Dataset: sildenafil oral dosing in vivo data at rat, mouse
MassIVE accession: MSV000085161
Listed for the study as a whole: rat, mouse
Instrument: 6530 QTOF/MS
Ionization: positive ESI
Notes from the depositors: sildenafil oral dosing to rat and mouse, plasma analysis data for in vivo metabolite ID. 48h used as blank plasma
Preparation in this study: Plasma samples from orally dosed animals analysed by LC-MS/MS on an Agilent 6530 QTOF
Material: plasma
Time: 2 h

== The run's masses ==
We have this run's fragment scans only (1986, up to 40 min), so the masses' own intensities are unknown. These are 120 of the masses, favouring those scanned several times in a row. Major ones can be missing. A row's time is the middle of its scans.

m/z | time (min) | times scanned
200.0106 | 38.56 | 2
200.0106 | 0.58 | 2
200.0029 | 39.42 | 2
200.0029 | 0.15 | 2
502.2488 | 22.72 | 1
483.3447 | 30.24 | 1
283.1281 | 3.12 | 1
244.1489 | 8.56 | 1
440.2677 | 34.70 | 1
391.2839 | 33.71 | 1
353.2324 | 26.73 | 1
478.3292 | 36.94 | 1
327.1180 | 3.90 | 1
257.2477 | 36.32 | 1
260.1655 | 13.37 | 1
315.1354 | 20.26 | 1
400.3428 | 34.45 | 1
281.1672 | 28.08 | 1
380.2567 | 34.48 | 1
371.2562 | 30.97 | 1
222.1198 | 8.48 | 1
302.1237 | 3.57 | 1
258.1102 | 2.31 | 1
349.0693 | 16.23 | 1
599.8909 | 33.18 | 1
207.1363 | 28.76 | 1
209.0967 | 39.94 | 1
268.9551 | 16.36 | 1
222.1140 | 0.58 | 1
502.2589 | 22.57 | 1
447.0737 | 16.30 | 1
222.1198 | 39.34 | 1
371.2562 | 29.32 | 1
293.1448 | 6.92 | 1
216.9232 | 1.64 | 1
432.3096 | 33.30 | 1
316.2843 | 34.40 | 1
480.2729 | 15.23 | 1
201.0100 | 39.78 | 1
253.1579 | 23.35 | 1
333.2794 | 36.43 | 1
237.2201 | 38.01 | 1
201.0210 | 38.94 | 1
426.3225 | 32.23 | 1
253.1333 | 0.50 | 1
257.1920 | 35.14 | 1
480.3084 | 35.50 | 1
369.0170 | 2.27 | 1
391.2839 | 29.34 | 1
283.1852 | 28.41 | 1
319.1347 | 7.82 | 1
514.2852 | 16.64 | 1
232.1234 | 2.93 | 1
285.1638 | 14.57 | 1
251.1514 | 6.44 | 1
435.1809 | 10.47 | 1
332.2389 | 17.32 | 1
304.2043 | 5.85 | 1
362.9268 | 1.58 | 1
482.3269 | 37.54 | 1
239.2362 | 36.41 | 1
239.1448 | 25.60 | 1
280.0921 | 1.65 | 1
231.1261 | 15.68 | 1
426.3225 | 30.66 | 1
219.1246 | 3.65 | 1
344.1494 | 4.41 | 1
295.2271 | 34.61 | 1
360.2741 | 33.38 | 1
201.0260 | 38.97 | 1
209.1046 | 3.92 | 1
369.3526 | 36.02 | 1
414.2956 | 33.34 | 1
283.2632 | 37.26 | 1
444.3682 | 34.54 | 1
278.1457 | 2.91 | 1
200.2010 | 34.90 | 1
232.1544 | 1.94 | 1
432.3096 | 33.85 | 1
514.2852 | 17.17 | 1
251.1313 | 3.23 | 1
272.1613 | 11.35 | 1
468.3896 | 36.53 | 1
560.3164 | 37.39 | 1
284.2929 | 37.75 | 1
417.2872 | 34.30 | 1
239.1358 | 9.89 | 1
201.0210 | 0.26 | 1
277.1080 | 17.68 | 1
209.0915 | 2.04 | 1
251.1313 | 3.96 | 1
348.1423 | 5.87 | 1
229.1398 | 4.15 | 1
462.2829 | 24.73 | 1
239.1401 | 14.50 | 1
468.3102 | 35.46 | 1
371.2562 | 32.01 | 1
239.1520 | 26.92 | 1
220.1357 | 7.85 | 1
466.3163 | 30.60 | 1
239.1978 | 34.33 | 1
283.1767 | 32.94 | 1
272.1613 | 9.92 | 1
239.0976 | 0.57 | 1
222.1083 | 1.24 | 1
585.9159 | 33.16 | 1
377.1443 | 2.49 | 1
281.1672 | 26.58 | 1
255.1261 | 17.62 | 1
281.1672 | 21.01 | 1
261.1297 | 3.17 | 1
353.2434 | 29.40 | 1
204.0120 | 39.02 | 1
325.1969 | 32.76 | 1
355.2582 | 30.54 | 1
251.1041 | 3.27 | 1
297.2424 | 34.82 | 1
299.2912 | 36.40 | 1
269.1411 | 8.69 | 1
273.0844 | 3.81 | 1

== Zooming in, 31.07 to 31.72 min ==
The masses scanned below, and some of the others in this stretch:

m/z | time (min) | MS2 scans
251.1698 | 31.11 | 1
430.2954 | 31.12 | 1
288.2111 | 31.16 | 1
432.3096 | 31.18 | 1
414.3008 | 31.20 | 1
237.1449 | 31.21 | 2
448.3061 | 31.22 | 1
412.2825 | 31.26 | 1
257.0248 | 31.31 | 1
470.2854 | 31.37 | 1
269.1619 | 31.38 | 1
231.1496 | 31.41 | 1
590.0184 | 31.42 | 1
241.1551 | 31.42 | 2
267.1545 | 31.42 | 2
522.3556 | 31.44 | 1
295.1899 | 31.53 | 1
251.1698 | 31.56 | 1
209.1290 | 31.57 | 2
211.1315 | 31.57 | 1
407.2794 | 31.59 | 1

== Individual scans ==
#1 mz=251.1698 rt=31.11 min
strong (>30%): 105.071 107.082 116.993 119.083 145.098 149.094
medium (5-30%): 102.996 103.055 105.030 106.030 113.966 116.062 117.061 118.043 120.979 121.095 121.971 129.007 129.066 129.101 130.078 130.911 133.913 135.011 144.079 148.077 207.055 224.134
No confident formula. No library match.

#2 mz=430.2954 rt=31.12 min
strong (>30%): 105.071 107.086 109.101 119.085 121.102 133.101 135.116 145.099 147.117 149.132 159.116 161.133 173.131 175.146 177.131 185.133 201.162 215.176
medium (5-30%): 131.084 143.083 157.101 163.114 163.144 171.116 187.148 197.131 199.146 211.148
The ion is C26H40NO4+. Another ion of the same compound would help confirm this.
Assigned peaks: 107.086 C8H11+ | 109.101 C8H13+ | 119.085 C9H11+ | 121.102 C9H13+ | 133.101 C10H13+ | 135.116 C10H15+ | 147.117 C11H15+ | 149.132 C11H17+ | 157.101 C12H13+ | 159.116 C12H15+ | 161.133 C12H17+ | 185.133 C14H17+ | 187.148 C14H19+ | 211.148 C16H19+

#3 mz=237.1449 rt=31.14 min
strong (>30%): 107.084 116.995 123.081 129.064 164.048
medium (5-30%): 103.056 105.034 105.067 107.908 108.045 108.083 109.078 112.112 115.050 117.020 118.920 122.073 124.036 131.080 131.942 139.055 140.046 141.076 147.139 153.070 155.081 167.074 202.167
No confident formula. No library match.

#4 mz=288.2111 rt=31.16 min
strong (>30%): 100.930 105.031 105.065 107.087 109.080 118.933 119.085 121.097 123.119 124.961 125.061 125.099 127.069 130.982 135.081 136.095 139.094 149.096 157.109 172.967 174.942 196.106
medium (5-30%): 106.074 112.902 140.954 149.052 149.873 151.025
No confident formula. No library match.

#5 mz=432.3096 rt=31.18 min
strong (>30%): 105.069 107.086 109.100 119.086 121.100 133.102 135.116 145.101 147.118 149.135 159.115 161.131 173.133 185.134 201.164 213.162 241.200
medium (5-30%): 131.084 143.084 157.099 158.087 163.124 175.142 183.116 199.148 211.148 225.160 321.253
Tentative composition C26H42NO4+. Another ion of the same compound would help confirm this.

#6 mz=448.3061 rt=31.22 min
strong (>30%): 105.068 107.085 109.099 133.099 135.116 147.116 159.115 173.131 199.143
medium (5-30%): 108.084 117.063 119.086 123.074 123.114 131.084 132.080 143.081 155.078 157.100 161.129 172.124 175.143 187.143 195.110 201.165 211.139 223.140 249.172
Tentative composition C26H42NO5+. Some main peaks are unassigned, so the spectrum may be mixed.

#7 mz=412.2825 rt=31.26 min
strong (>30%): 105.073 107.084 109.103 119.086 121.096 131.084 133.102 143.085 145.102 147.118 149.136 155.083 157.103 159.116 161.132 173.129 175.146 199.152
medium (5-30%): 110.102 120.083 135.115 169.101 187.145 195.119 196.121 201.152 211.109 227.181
Fragments with one fitting formula: 173.129 C8H17N2O2+, 145.102 C11H13+, 119.086 C9H11+. No confident formula. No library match.

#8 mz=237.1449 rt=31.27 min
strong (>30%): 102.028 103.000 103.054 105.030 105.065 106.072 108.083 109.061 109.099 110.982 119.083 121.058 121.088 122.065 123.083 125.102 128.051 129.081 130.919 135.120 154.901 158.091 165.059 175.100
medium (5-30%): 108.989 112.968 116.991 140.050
No confident formula. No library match.

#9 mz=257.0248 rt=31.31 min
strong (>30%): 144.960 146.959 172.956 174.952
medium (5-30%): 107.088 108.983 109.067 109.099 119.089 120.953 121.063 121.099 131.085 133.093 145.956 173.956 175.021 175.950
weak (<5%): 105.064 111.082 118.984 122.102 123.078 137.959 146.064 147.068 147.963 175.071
Reads as inorganic or metal-containing ion.

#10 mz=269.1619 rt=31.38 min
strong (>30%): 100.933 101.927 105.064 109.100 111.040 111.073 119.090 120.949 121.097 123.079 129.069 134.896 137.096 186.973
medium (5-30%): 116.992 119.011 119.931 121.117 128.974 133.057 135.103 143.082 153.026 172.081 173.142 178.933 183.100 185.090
Fragments with one fitting formula: 143.082 C6H11N2O2+, 121.097 C4H13N2O2+. No confident formula. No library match.

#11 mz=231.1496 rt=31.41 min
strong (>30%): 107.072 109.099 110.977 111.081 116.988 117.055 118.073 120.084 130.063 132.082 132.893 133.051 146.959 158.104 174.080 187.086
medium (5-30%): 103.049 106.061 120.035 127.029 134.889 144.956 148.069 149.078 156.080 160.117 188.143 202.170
Losses from the precursor: HNCO to 188.143. Fragments with one fitting formula: 111.081 C7H11O+. No confident formula. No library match.

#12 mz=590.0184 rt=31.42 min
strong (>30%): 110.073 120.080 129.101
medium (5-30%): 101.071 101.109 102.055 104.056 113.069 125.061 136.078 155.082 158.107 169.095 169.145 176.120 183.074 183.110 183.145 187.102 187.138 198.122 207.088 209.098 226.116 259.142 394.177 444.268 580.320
Fragments with one fitting formula: 169.145 C8H17N4+, 102.055 C4H8NO2+, 101.071 C4H9N2O+. No confident formula. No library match.

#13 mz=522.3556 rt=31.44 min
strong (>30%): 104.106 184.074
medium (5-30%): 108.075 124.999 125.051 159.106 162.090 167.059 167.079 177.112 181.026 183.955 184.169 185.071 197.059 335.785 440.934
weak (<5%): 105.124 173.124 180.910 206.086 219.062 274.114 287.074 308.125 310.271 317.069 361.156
LPC 18:1, C26H52NO7P, [M+H]+; lysophosphatidylcholine by its class-specific fragments.
Assigned peaks: 104.106 C5H14NO+ | 124.999 C2H6O4P+ | 181.026 C5H10O5P+ | 184.074 C5H15NO4P+ | 197.059 C13H9O2+ | 219.062 C5H16O7P+

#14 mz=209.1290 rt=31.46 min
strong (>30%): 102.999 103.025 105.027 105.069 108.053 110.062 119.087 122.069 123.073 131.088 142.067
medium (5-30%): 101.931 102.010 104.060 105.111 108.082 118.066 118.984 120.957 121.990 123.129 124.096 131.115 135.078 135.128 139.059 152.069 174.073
The ion at 105.069 would be the monomer if this is a proton-bound dimer. Losses from the precursor: C2H2O3 to 135.128, C3H2O3 to 123.129, C3H9NO2 to 118.066. No confident formula. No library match.

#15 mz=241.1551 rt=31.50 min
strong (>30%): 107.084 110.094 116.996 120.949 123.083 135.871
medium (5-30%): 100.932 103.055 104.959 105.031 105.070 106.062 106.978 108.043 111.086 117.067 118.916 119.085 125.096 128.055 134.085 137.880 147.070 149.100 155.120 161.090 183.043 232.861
Tentative composition C12H21N2O3+. A better scan would help confirm this. Some main peaks are unassigned, so the spectrum may be mixed.

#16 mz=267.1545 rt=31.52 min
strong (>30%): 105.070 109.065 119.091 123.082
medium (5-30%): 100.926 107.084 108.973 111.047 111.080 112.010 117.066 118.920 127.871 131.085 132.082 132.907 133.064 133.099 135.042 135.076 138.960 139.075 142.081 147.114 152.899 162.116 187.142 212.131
Fragments with one fitting formula: 117.066 C4H9N2O2+, 105.070 C8H9+. No confident formula. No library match.

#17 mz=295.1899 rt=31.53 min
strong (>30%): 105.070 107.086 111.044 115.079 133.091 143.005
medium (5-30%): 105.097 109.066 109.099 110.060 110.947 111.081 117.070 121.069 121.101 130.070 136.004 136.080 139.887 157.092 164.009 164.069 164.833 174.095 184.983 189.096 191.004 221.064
Fragments with one fitting formula: 121.101 C9H13+, 117.070 C9H9+, 111.081 C7H11O+, 111.044 C6H7O2+, 107.086 C8H11+, 105.070 C8H9+. No confident formula. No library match.

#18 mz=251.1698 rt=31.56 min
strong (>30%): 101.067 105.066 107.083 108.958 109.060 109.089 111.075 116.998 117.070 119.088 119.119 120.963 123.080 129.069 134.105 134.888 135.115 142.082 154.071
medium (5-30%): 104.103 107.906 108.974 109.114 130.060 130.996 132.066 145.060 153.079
Fragments with one fitting formula: 132.066 C5H10NO3+. No confident formula. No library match.

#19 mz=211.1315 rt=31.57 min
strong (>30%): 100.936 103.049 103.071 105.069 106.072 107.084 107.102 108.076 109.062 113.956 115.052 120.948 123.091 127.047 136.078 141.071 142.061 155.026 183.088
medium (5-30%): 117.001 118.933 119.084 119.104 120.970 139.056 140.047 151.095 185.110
No confident formula. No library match.

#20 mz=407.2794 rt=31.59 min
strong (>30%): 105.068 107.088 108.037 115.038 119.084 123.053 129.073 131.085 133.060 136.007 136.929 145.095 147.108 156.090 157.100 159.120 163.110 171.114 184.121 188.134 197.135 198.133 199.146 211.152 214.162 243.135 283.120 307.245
Tentative composition C24H39O5+. Some main peaks are unassigned, so the spectrum may be mixed.

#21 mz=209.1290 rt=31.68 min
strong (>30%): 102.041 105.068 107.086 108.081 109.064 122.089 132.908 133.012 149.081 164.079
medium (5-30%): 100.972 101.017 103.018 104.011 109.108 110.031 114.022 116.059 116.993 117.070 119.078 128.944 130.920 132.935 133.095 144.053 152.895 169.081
Tentative composition C11H17N2O2+. A better scan would help confirm this. Some main peaks are unassigned, so the spectrum may be mixed.

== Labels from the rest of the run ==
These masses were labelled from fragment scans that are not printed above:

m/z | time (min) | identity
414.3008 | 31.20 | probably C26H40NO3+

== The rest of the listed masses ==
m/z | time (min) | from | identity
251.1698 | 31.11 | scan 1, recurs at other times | unlabelled (perhaps background, or a peak's tail)
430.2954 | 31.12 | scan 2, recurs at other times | probably C26H40NO4+ (perhaps background, or a peak's tail)
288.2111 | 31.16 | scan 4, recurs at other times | unlabelled (perhaps background, or a peak's tail)
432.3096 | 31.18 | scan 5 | tentatively C26H42NO4+
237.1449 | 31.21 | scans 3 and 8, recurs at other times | unlabelled (perhaps background, or a peak's tail)
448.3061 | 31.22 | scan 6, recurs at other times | tentatively C26H42NO5+ (the spectrum may be mixed) (perhaps background, or a peak's tail)
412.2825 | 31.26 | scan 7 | unlabelled
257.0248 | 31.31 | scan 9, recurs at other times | probably an inorganic or metal-containing ion (perhaps background, or a peak's tail)
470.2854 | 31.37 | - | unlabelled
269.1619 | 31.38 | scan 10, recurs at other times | unlabelled (perhaps background, or a peak's tail)
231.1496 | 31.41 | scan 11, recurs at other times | unlabelled (perhaps background, or a peak's tail)
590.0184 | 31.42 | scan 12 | unlabelled
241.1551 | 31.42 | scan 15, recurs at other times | tentatively C12H21N2O3+ (the spectrum may be mixed) (perhaps background, or a peak's tail)
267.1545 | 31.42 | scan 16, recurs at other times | unlabelled (perhaps background, or a peak's tail)
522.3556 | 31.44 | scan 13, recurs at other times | LPC 18:1, C26H52NO7P [M+H]+ (perhaps background, or a peak's tail)
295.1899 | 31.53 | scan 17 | unlabelled
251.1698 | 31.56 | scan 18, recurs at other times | unlabelled (perhaps background, or a peak's tail)
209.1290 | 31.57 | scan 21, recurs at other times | tentatively C11H17N2O2+ (the spectrum may be mixed) (perhaps background, or a peak's tail)
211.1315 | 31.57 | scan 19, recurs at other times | unlabelled (perhaps background, or a peak's tail)
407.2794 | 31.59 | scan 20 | tentatively C24H39O5+ (the spectrum may be mixed)